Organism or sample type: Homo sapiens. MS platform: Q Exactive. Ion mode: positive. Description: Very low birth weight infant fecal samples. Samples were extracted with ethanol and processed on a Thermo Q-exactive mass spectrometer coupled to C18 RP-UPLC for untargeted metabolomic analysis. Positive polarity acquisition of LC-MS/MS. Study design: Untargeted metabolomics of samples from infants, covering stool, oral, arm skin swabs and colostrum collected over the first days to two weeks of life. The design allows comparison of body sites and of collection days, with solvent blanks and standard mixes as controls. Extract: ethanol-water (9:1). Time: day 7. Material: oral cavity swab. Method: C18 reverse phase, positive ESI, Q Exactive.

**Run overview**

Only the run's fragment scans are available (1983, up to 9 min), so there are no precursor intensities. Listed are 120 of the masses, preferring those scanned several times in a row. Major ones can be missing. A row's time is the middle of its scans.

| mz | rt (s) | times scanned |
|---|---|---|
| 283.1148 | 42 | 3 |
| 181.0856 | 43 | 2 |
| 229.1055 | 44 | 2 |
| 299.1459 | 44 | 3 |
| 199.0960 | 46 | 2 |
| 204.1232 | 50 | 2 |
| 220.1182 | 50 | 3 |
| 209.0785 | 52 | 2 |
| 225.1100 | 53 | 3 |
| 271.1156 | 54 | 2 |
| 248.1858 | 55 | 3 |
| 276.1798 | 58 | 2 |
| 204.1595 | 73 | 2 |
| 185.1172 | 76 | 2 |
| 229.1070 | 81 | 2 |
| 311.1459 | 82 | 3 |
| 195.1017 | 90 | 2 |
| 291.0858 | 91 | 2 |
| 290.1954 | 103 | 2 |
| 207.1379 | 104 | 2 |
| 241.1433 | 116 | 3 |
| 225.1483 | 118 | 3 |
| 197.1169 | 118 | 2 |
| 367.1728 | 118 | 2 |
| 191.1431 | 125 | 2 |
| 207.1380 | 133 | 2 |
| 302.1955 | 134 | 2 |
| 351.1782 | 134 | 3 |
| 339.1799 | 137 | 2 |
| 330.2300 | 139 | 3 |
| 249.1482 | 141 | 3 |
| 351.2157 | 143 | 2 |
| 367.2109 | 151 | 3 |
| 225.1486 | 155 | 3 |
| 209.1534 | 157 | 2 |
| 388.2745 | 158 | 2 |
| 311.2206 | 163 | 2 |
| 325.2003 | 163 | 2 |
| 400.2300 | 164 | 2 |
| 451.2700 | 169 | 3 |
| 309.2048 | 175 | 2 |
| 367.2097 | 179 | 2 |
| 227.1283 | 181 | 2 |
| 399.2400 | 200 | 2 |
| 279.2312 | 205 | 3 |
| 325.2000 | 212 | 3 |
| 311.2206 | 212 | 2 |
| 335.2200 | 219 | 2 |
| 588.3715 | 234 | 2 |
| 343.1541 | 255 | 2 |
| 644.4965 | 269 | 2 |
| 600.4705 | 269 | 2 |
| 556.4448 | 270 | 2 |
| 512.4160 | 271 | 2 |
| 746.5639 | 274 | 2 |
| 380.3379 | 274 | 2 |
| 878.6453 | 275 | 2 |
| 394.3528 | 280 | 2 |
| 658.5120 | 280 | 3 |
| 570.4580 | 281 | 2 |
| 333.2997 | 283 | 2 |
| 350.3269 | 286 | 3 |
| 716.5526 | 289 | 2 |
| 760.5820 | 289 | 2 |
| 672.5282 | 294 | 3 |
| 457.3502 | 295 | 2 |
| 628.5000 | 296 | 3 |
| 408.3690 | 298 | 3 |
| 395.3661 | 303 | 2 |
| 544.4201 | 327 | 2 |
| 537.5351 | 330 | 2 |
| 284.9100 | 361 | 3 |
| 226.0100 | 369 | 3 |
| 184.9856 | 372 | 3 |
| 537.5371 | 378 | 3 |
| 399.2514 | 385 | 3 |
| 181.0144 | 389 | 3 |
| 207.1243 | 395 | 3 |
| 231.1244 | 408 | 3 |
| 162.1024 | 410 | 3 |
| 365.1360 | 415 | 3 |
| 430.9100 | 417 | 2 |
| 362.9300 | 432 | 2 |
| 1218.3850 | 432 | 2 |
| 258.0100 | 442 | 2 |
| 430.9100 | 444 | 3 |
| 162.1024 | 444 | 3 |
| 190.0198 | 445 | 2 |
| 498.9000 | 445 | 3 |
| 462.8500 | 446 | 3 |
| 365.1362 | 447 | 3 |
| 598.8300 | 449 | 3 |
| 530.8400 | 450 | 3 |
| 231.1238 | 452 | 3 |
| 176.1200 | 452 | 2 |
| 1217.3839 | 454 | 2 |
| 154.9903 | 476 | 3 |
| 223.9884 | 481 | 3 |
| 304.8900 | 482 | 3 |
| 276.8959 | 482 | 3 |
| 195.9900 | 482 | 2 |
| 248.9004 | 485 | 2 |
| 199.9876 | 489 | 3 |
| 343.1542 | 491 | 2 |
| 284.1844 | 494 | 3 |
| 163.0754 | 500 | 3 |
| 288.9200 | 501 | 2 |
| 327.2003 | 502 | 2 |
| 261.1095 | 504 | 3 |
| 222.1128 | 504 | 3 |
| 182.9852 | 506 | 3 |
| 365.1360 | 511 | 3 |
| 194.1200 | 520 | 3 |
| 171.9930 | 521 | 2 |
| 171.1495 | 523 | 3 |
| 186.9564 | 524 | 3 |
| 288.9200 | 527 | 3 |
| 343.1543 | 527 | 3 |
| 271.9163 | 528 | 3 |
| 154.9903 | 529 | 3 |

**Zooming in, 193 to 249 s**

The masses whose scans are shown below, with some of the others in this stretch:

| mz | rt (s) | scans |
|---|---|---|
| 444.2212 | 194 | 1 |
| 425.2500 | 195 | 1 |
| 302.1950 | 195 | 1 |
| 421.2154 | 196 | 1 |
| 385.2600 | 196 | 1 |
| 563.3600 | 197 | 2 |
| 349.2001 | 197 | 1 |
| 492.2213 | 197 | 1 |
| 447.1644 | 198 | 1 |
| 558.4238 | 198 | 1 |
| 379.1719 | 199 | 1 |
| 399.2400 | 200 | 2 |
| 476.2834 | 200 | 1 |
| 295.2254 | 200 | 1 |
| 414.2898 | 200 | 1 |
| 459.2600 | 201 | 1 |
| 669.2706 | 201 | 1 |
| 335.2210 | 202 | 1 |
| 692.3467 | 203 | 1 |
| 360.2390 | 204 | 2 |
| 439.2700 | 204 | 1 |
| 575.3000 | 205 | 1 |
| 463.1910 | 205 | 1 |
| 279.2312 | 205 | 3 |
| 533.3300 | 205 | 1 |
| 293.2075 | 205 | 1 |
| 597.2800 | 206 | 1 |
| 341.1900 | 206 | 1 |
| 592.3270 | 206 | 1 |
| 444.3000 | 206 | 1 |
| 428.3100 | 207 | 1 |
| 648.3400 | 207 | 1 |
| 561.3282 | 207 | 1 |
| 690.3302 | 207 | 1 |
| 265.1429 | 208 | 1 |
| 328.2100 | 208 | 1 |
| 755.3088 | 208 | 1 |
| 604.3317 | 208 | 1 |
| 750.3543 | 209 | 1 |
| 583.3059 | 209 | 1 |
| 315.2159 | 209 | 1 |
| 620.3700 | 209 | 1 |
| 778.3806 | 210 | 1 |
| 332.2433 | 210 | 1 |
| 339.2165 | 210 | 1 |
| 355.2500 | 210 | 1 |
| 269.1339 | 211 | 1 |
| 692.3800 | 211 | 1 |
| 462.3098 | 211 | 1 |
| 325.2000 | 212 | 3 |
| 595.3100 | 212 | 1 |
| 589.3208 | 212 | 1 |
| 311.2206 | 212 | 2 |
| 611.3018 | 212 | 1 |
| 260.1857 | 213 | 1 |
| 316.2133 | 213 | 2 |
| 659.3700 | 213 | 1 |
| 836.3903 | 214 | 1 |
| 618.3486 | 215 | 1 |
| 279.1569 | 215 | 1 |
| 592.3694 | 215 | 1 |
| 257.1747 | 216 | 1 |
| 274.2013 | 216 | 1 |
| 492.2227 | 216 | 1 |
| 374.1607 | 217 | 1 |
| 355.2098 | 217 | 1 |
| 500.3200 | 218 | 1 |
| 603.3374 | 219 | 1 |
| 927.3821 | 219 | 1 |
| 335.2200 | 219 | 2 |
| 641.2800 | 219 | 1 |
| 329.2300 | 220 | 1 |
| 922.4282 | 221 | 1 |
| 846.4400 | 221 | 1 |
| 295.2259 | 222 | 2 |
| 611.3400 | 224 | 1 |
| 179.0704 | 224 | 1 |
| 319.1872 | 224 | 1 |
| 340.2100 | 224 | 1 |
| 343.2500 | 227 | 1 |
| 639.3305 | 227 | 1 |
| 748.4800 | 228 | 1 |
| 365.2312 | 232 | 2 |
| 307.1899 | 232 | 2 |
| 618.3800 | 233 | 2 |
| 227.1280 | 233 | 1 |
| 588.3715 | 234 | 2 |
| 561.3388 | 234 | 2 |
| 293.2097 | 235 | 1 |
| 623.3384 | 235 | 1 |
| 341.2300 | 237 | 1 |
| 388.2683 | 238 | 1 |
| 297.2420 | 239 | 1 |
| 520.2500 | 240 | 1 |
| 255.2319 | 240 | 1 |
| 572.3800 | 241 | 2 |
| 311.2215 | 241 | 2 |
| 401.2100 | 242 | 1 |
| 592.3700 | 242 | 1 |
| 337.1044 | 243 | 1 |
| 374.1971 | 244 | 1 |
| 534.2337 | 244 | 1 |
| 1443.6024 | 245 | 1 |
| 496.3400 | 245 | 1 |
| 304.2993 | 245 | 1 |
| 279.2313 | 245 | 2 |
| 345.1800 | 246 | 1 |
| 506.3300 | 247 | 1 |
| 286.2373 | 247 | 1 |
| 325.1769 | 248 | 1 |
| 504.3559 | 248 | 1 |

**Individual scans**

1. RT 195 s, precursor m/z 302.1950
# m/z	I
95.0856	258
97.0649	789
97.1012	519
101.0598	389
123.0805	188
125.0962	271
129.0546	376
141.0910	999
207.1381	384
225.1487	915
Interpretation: C15H28NO5+; most likely C15H24O5 as [M+NH4]+. No structure assigned.
Annotated peaks:
m/z 225.1487 C13H21O3+ (C2H7NO2 lost)
m/z 207.1381 C13H19O2+
m/z 141.0910 C8H13O2+ (C7H15NO3 lost)
m/z 129.0546 C6H9O3+ (C9H19NO2 lost)
m/z 101.0598 C5H9O2+
m/z 97.1012 C7H13+
m/z 97.0649 C6H9O+
m/z 95.0856 C7H11+

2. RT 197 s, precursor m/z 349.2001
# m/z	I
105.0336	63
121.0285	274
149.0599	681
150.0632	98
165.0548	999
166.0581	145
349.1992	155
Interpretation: Composition C20H29O5+; not identified further. May be an in-source fragment.
Annotated peaks:
m/z 349.1992 C20H29O5+ precursor
m/z 165.0548 C9H9O3+ (C11H20O2 lost)
m/z 149.0599 C9H9O2+
m/z 121.0285 C7H5O2+
m/z 105.0336 C7H5O+

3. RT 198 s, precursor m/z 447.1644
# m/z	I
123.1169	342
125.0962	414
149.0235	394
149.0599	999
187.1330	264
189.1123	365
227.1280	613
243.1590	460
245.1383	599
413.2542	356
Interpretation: Composition C23H27O9+; not identified further. Another ion of the same compound would help confirm this.
Annotated peaks:
m/z 245.1383 C12H21O5+
m/z 227.1280 C12H19O4+
m/z 189.1123 C9H17O4+
m/z 187.1330 C10H19O3+
m/z 149.0599 C9H9O2+
m/z 149.0235 C8H5O3+
m/z 123.1169 C9H15+

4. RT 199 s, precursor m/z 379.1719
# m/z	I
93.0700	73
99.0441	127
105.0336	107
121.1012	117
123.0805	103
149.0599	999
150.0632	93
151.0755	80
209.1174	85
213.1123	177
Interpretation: By mass alone: 93.0700 C7H9+. Candidate ion formulas, none certain: C15H27N2O9+, score 0.17.

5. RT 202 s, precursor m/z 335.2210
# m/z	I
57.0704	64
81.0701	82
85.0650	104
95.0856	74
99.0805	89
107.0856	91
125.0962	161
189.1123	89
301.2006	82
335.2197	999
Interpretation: Composition C18H32NaO4+; not identified further.
Annotated peaks:
m/z 335.2197 C18H32NaO4+ precursor
m/z 189.1123 C9H17O4+ (C9H15Na lost)
m/z 107.0856 C8H11+
m/z 99.0805 C6H11O+
m/z 95.0856 C7H11+
m/z 85.0650 C5H9O+
m/z 81.0701 C6H9+
m/z 57.0704 C4H9+

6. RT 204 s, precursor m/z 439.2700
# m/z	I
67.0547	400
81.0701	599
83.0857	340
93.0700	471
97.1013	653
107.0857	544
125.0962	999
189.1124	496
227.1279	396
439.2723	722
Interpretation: Ion formula probably C24H39O7+.
Annotated peaks:
m/z 439.2723 C24H39O7+ precursor
m/z 227.1279 C12H19O4+
m/z 189.1124 C9H17O4+
m/z 107.0857 C8H11+
m/z 97.1013 C7H13+
m/z 93.0700 C7H9+
m/z 83.0857 C6H11+
m/z 81.0701 C6H9+
m/z 67.0547 C5H7+

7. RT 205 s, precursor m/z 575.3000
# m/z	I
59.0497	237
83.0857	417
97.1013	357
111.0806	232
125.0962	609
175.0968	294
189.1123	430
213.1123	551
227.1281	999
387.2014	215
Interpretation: By mass alone: 97.1013 C7H13+, 83.0857 C6H11+, 59.0497 C3H7O+.

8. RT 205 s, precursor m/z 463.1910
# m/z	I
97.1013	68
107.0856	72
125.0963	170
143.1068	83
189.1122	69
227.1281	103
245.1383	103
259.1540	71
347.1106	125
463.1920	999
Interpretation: Ion formula probably C22H32NaO9+. This scan alone may not settle the call.
Annotated peaks:
m/z 463.1920 C22H32NaO9+ precursor
m/z 347.1106 C16H20NaO7+ (C6H12O2 lost)
m/z 259.1540 C13H23O5+
m/z 245.1383 C12H21O5+
m/z 227.1281 C12H19O4+
m/z 189.1122 C9H17O4+
m/z 143.1068 C8H15O2+
m/z 107.0856 C8H11+
m/z 97.1013 C7H13+

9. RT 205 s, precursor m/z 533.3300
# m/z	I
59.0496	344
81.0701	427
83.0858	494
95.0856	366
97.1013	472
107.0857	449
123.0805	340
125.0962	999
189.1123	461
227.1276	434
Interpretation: Ion formula probably C27H49O10+.
Annotated peaks:
m/z 227.1276 C12H19O4+
m/z 189.1123 C9H17O4+
m/z 107.0857 C8H11+
m/z 97.1013 C7H13+
m/z 95.0856 C7H11+
m/z 83.0858 C6H11+
m/z 81.0701 C6H9+
m/z 59.0496 C3H7O+

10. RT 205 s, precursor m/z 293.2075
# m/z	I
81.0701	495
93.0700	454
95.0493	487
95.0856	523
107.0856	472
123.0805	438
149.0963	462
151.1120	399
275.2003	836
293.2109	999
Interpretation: By mass alone: 95.0856 C7H11+, 93.0700 C7H9+, 81.0701 C6H9+.

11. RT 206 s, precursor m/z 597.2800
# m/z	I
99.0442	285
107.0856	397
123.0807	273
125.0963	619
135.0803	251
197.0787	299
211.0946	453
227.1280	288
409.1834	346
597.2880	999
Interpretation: By mass alone: 107.0856 C8H11+.

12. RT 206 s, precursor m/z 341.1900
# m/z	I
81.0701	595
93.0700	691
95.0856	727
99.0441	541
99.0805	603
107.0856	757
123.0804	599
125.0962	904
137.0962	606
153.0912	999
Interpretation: By mass alone: 107.0856 C8H11+, 95.0856 C7H11+, 93.0700 C7H9+, 81.0701 C6H9+.

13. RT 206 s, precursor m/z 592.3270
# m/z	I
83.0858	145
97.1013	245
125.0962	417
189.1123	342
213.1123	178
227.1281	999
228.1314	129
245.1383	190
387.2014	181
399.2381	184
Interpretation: By mass alone: 97.1013 C7H13+, 83.0858 C6H11+.

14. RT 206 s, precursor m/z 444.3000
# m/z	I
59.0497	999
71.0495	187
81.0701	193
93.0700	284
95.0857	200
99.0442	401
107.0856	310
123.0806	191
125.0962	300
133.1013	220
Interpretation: By mass alone: 133.1013 C10H13+, 107.0856 C8H11+, 95.0857 C7H11+, 93.0700 C7H9+, 81.0701 C6H9+, 71.0495 C4H7O+, 59.0497 C3H7O+.

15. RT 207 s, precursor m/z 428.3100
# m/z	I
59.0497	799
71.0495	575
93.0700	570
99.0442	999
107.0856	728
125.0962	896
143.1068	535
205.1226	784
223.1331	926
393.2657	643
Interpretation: By mass alone: 107.0856 C8H11+, 93.0700 C7H9+, 71.0495 C4H7O+, 59.0497 C3H7O+.

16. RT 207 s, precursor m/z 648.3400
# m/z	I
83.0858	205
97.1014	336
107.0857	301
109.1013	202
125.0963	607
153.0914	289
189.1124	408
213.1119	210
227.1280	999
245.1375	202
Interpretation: By mass alone: 109.1013 C8H13+, 107.0857 C8H11+, 97.1014 C7H13+, 83.0858 C6H11+. Candidate ion formulas, none certain: C34H50NO11+, score 0.14.

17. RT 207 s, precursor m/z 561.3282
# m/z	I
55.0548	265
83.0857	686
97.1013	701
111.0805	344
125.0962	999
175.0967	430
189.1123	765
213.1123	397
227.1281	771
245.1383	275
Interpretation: Ion formula probably C28H49O11+.
Annotated peaks:
m/z 245.1383 C12H21O5+
m/z 227.1281 C12H19O4+
m/z 213.1123 C11H17O4+
m/z 189.1123 C9H17O4+
m/z 175.0967 C8H15O4+
m/z 111.0805 C7H11O+
m/z 97.1013 C7H13+
m/z 83.0857 C6H11+
m/z 55.0548 C4H7+

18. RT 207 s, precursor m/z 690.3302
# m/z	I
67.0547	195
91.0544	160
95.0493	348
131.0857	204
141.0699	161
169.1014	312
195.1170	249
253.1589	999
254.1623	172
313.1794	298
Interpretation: C32H52NO15+; most likely C32H48O15 as [M+NH4]+. No structure assigned.
Annotated peaks:
m/z 313.1794 C20H25O3+
m/z 253.1589 C18H21O+
m/z 195.1170 C15H15+
m/z 169.1014 C13H13+
m/z 141.0699 C11H9+
m/z 131.0857 C10H11+
m/z 95.0493 C6H7O+
m/z 91.0544 C7H7+
m/z 67.0547 C5H7+

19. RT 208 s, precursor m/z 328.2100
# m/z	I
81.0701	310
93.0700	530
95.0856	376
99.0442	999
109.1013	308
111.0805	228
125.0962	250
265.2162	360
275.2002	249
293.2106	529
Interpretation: Ion formula probably C17H30NO5+. This scan alone may not settle the call.
Annotated peaks:
m/z 111.0805 C7H11O+
m/z 109.1013 C8H13+
m/z 99.0442 C5H7O2+
m/z 95.0856 C7H11+
m/z 93.0700 C7H9+
m/z 81.0701 C6H9+

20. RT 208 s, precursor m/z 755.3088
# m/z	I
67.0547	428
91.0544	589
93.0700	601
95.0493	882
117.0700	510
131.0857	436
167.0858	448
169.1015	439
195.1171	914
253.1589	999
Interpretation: Ion formula probably C34H52NaO17+. Another ion of the same compound would help confirm this.
Annotated peaks:
m/z 253.1589 C18H21O+
m/z 195.1171 C15H15+
m/z 169.1015 C13H13+
m/z 167.0858 C13H11+
m/z 131.0857 C10H11+
m/z 117.0700 C9H9+
m/z 95.0493 C6H7O+
m/z 93.0700 C7H9+
m/z 91.0544 C7H7+
m/z 67.0547 C5H7+

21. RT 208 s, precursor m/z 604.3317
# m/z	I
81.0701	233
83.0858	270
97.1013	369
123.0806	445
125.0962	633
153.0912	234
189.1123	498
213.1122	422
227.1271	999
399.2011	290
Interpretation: C29H50NO12+; most likely C29H46O12 as [M+NH4]+. No structure assigned.
Annotated peaks:
m/z 399.2011 C20H31O8+
m/z 227.1271 C12H19O4+
m/z 213.1122 C11H17O4+
m/z 189.1123 C9H17O4+
m/z 153.0912 C9H13O2+
m/z 97.1013 C7H13+
m/z 83.0858 C6H11+
m/z 81.0701 C6H9+

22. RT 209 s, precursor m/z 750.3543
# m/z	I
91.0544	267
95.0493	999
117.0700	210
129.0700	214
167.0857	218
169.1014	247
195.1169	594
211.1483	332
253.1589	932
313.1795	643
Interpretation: C34H56NO17+; most likely C34H52O17 as [M+NH4]+. No structure assigned.
Annotated peaks:
m/z 313.1795 C20H25O3+
m/z 253.1589 C18H21O+
m/z 211.1483 C16H19+
m/z 195.1169 C15H15+
m/z 169.1014 C13H13+
m/z 167.0857 C13H11+
m/z 129.0700 C10H9+
m/z 117.0700 C9H9+
m/z 95.0493 C6H7O+
m/z 91.0544 C7H7+

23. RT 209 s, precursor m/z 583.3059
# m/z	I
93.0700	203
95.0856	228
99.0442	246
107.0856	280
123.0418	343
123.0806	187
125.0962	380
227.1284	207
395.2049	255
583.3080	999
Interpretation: Ion formula probably C28H48NaO11+.
Annotated peaks:
m/z 583.3080 C28H48NaO11+ precursor
m/z 227.1284 C12H19O4+
m/z 123.0418 C5H8NaO2+
m/z 107.0856 C8H11+
m/z 99.0442 C5H7O2+
m/z 95.0856 C7H11+
m/z 93.0700 C7H9+

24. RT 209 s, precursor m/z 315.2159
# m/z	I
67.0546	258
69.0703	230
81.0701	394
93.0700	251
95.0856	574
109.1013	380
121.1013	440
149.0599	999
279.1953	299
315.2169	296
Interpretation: Composition C17H31O5+; not identified further.
Annotated peaks:
m/z 315.2169 C17H31O5+ precursor
m/z 279.1953 C17H27O3+ (2 H2O lost)
m/z 149.0599 C9H9O2+
m/z 109.1013 C8H13+
m/z 95.0856 C7H11+
m/z 93.0700 C7H9+
m/z 81.0701 C6H9+
m/z 69.0703 C5H9+
m/z 67.0546 C5H7+

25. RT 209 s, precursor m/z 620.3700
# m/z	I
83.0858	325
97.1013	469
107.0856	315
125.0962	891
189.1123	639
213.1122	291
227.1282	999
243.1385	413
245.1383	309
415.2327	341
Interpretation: By mass alone: 107.0856 C8H11+, 97.1013 C7H13+, 83.0858 C6H11+.

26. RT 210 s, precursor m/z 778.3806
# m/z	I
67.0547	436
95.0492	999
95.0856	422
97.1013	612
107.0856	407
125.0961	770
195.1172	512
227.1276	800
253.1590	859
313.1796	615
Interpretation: By mass alone: 107.0856 C8H11+, 97.1013 C7H13+, 95.0856 C7H11+, 67.0547 C5H7+.

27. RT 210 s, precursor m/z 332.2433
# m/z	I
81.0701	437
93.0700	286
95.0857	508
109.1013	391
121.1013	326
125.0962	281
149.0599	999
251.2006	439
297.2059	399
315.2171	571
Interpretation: Ion formula probably C17H34NO5+.
Annotated peaks:
m/z 315.2171 C17H31O5+ (NH3 lost)
m/z 297.2059 C17H29O4+ (H2O + NH3 lost)
m/z 251.2006 C16H27O2+
m/z 149.0599 C9H9O2+
m/z 109.1013 C8H13+
m/z 95.0857 C7H11+
m/z 93.0700 C7H9+
m/z 81.0701 C6H9+

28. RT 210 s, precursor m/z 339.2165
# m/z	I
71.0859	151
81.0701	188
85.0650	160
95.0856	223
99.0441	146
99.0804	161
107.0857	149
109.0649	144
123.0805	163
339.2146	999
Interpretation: Composition C19H31O5+; not identified further. This scan alone may not settle the call.
Annotated peaks:
m/z 339.2146 C19H31O5+ precursor
m/z 109.0649 C7H9O+
m/z 107.0857 C8H11+
m/z 99.0804 C6H11O+
m/z 99.0441 C5H7O2+
m/z 95.0856 C7H11+
m/z 85.0650 C5H9O+
m/z 81.0701 C6H9+
m/z 71.0859 C5H11+

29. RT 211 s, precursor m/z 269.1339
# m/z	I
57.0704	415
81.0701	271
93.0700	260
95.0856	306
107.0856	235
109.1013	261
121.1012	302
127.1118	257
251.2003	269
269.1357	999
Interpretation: By mass alone: 109.1013 C8H13+, 107.0856 C8H11+, 95.0856 C7H11+, 93.0700 C7H9+, 81.0701 C6H9+, 57.0704 C4H9+.

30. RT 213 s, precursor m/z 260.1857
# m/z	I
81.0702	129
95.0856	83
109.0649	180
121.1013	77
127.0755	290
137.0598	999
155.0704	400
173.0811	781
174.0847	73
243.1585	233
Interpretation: C13H26NO4+; most likely C13H22O4 as [M+NH4]+. No structure assigned.
Annotated peaks:
m/z 243.1585 C13H23O4+ (NH3 lost)
m/z 173.0811 C8H13O4+ (C5H13N lost)
m/z 137.0598 C8H9O2+
m/z 127.0755 C7H11O2+ (C6H15NO2 lost)
m/z 109.0649 C7H9O+
m/z 95.0856 C7H11+ (C6H15NO4 lost)
m/z 81.0702 C6H9+ (C7H17NO4 lost)

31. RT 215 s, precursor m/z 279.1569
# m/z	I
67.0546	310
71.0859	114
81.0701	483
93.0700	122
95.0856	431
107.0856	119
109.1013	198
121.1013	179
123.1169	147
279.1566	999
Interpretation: C14H24NaO4+; most likely C14H24O4 as [M+Na]+. No structure assigned. Another ion of the same compound would help confirm this.
Annotated peaks:
m/z 279.1566 C14H24NaO4+ precursor
m/z 123.1169 C9H15+ (C5H9NaO4 lost)
m/z 109.1013 C8H13+ (C6H11NaO4 lost)
m/z 107.0856 C8H11+ (C6H13NaO4 lost)
m/z 95.0856 C7H11+ (C7H13NaO4 lost)
m/z 93.0700 C7H9+ (C7H15NaO4 lost)
m/z 81.0701 C6H9+ (C8H15NaO4 lost)
m/z 71.0859 C5H11+
m/z 67.0546 C5H7+

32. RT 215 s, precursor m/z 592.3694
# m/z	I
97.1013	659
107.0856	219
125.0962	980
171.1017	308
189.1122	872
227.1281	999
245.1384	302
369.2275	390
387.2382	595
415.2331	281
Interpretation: C29H54NO11+; most likely C29H50O11 as [M+NH4]+. No structure assigned.
Annotated peaks:
m/z 415.2331 C21H35O8+ (C8H19NO3 lost)
m/z 387.2382 C20H35O7+
m/z 369.2275 C20H33O6+
m/z 245.1384 C12H21O5+
m/z 227.1281 C12H19O4+
m/z 189.1122 C9H17O4+
m/z 171.1017 C9H15O3+
m/z 107.0856 C8H11+
m/z 97.1013 C7H13+

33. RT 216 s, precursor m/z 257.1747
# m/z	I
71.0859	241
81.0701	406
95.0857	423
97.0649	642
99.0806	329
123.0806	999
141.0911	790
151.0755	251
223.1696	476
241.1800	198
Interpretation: Comes out with scan 31, and together they fit one molecule, C14H24O4, as [M+Na]+ there and [M+H]+ here. So this ion is probably C14H25O4+.
Annotated peaks:
m/z 141.0911 C8H13O2+ (C6H12O2 lost)
m/z 99.0806 C6H11O+ (C8H14O3 lost)
m/z 97.0649 C6H9O+ (C8H16O3 lost)
m/z 95.0857 C7H11+ (C7H14O4 lost)
m/z 81.0701 C6H9+ (C8H16O4 lost)
m/z 71.0859 C5H11+ (C9H14O4 lost)

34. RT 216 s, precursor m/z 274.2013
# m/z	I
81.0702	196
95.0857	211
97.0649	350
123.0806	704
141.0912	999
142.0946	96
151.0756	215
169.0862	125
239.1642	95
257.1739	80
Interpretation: Elutes with scan 31, and together they fit one molecule, C14H24O4, as [M+Na]+ there and [M+NH4]+ here. The ion is then C14H28NO4+.
Annotated peaks:
m/z 257.1739 C14H25O4+ (NH3 lost)
m/z 239.1642 C14H23O3+ (H2O + NH3 lost)
m/z 141.0912 C8H13O2+ (C6H15NO2 lost)
m/z 97.0649 C6H9O+ (C8H19NO3 lost)
m/z 95.0857 C7H11+ (C7H17NO4 lost)
m/z 81.0702 C6H9+ (C8H19NO4 lost)

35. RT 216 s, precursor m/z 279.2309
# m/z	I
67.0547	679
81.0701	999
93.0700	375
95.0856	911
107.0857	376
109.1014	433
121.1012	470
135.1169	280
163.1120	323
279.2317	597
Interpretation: Composition C18H31O2+; not identified further.
Annotated peaks:
m/z 279.2317 C18H31O2+ precursor
m/z 163.1120 C11H15O+ (C7H16O lost)
m/z 135.1169 C10H15+ (C8H16O2 lost)
m/z 109.1014 C8H13+ (C10H18O2 lost)
m/z 107.0857 C8H11+ (C10H20O2 lost)
m/z 95.0856 C7H11+ (C11H20O2 lost)
m/z 93.0700 C7H9+ (C11H22O2 lost)
m/z 81.0701 C6H9+ (C12H22O2 lost)
m/z 67.0547 C5H7+

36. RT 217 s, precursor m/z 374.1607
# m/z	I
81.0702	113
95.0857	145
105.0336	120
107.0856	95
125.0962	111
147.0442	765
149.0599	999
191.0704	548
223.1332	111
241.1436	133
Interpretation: C20H24NO6+; most likely C20H20O6 as [M+NH4]+. No structure assigned.
Annotated peaks:
m/z 223.1332 C13H19O3+ (C7H5NO3 lost)
m/z 191.0704 C11H11O3+ (C9H13NO3 lost)
m/z 149.0599 C9H9O2+
m/z 147.0442 C9H7O2+
m/z 107.0856 C8H11+
m/z 105.0336 C7H5O+
m/z 95.0857 C7H11+
m/z 81.0702 C6H9+

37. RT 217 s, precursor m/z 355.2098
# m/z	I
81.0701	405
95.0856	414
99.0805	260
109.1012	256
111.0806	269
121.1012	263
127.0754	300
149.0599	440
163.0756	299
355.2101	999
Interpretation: Ion formula probably C19H31O6+. Another ion of the same compound would help confirm this.
Annotated peaks:
m/z 355.2101 C19H31O6+ precursor
m/z 163.0756 C10H11O2+ (C9H20O4 lost)
m/z 149.0599 C9H9O2+
m/z 127.0754 C7H11O2+
m/z 111.0806 C7H11O+
m/z 109.1012 C8H13+
m/z 99.0805 C6H11O+
m/z 95.0856 C7H11+
m/z 81.0701 C6H9+

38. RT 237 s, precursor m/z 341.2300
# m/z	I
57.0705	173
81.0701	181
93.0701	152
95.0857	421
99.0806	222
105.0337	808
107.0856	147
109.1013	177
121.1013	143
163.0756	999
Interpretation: C19H33O5+; most likely C19H32O5 as [M+H]+. No structure assigned.
Annotated peaks:
m/z 163.0756 C10H11O2+
m/z 109.1013 C8H13+
m/z 107.0856 C8H11+
m/z 105.0337 C7H5O+
m/z 99.0806 C6H11O+
m/z 95.0857 C7H11+
m/z 93.0701 C7H9+
m/z 81.0701 C6H9+
m/z 57.0705 C4H9+

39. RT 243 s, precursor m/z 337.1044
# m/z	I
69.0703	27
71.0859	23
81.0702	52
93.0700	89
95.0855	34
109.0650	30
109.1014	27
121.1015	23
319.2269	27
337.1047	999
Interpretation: Composition C18H18NaO5+; not identified further.
Annotated peaks:
m/z 337.1047 C18H18NaO5+ precursor
m/z 109.1014 C8H13+
m/z 109.0650 C7H9O+
m/z 95.0855 C7H11+
m/z 93.0700 C7H9+
m/z 81.0702 C6H9+
m/z 71.0859 C5H11+
m/z 69.0703 C5H9+

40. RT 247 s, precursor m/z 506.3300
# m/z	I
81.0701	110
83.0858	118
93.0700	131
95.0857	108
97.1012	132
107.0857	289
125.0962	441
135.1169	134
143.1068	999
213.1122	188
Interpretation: Ion formula probably C25H48NO9+.
Annotated peaks:
m/z 213.1122 C11H17O4+
m/z 143.1068 C8H15O2+
m/z 135.1169 C10H15+
m/z 107.0857 C8H11+
m/z 97.1012 C7H13+
m/z 95.0857 C7H11+
m/z 93.0700 C7H9+
m/z 83.0858 C6H11+
m/z 81.0701 C6H9+

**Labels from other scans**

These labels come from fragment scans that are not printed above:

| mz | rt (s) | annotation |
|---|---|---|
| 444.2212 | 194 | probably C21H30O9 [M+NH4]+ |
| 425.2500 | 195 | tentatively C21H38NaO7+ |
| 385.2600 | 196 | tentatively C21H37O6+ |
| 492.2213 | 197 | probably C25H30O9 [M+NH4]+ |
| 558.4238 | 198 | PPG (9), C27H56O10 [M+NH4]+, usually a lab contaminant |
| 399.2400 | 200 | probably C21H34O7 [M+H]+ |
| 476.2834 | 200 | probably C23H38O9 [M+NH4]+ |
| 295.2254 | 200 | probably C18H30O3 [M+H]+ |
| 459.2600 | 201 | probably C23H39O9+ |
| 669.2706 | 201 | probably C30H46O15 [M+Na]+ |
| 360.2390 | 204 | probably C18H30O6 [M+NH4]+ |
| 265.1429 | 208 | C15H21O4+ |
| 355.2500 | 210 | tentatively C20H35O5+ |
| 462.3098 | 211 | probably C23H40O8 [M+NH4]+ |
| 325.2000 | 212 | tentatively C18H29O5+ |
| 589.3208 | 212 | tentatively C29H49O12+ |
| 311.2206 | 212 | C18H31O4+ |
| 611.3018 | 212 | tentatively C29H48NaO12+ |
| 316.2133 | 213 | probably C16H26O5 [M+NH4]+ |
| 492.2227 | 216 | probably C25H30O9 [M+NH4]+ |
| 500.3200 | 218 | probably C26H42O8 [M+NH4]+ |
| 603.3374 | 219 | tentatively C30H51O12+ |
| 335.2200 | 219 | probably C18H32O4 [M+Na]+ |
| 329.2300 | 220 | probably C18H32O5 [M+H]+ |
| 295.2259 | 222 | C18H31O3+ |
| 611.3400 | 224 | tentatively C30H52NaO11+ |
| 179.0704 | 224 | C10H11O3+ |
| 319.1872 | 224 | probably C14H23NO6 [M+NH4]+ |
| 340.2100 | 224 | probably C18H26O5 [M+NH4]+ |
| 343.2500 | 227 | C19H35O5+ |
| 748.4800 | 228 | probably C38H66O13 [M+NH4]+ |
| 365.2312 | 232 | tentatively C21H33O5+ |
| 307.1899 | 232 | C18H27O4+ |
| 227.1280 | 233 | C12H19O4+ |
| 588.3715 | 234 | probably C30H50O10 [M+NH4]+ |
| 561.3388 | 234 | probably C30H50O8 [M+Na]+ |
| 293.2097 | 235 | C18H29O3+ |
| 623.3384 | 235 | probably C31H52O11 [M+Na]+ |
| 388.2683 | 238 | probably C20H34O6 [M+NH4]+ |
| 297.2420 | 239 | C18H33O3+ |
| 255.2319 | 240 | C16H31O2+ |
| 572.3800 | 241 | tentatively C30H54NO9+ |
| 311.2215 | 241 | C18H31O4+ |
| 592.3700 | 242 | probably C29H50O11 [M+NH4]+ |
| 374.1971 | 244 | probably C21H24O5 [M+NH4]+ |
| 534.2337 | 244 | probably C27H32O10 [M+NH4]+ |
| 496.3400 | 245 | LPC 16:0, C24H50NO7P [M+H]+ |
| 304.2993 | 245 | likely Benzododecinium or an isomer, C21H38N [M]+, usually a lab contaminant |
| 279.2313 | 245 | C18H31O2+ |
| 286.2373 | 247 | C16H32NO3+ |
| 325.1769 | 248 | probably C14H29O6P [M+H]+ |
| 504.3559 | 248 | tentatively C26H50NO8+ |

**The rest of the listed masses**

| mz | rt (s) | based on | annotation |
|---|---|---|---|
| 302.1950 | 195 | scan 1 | probably C15H24O5 [M+NH4]+ |
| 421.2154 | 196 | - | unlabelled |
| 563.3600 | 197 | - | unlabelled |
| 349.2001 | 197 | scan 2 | probably C20H29O5+ |
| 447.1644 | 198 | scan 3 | probably C23H27O9+ |
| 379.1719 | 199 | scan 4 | unlabelled |
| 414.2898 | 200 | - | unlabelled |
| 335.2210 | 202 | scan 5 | C18H32NaO4+ |
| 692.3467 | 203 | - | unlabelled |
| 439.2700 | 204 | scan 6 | tentatively C24H39O7+ |
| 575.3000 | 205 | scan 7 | unlabelled |
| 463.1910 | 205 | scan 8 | tentatively C22H32NaO9+ |
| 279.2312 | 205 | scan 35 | C18H31O2+ |
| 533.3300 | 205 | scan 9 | tentatively C27H49O10+ |
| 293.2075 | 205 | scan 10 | unlabelled |
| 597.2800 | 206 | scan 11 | unlabelled |
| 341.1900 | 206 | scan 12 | unlabelled |
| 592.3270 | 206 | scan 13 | unlabelled |
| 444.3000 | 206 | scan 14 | unlabelled |
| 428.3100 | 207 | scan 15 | unlabelled |
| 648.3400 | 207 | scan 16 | unlabelled |
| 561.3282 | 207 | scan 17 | tentatively C28H49O11+ |
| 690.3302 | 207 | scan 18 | probably C32H48O15 [M+NH4]+ |
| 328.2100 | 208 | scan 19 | tentatively C17H30NO5+ |
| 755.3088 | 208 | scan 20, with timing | probably [M+Na]+ of the molecule that gives 750.3543 (C34H52O17) |
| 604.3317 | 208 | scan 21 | probably C29H46O12 [M+NH4]+ |
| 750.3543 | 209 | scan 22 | probably C34H52O17 [M+NH4]+ |
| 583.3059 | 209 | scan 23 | tentatively C28H48NaO11+ |
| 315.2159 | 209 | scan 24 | C17H31O5+ |
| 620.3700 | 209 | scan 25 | unlabelled |
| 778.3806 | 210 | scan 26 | unlabelled |
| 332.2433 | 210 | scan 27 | tentatively C17H34NO5+ |
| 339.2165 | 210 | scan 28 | probably C19H31O5+ |
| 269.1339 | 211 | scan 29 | unlabelled |
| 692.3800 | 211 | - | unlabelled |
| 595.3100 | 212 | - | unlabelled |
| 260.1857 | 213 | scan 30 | probably C13H22O4 [M+NH4]+ |
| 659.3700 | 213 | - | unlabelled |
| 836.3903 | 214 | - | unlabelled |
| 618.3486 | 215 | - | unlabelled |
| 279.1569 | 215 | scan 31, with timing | probably [M+Na]+ of the molecule that gives 274.2013 (C14H24O4) |
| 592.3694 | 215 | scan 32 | probably C29H50O11 [M+NH4]+ |
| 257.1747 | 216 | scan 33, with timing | probably [M+H]+ of the molecule that gives 274.2013 (C14H24O4) |
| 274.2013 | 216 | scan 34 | probably C14H24O4 [M+NH4]+ |
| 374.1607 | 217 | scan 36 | probably C20H20O6 [M+NH4]+ |
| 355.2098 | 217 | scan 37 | tentatively C19H31O6+ |
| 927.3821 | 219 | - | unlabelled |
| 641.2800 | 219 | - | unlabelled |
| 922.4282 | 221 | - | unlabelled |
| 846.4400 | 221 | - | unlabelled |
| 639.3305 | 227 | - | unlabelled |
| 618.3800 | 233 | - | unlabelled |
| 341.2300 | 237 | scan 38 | probably C19H32O5 [M+H]+ |
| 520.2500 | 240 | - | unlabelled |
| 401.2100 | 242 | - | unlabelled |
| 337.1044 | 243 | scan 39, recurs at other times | C18H18NaO5+ (perhaps background, or a peak's tail) |
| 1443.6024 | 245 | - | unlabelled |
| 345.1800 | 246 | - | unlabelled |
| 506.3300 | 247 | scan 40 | tentatively C25H48NO9+ |

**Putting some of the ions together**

- At 209 s, 2 masses probably come from one molecule, C34H52O17: 750.3543 [M+NH4]+ and 755.3088 [M+Na]+.
- At 216 s, 3 masses probably come from one molecule, C14H24O4: 274.2013 [M+NH4]+, 257.1747 [M+H]+ and 279.1569 [M+Na]+.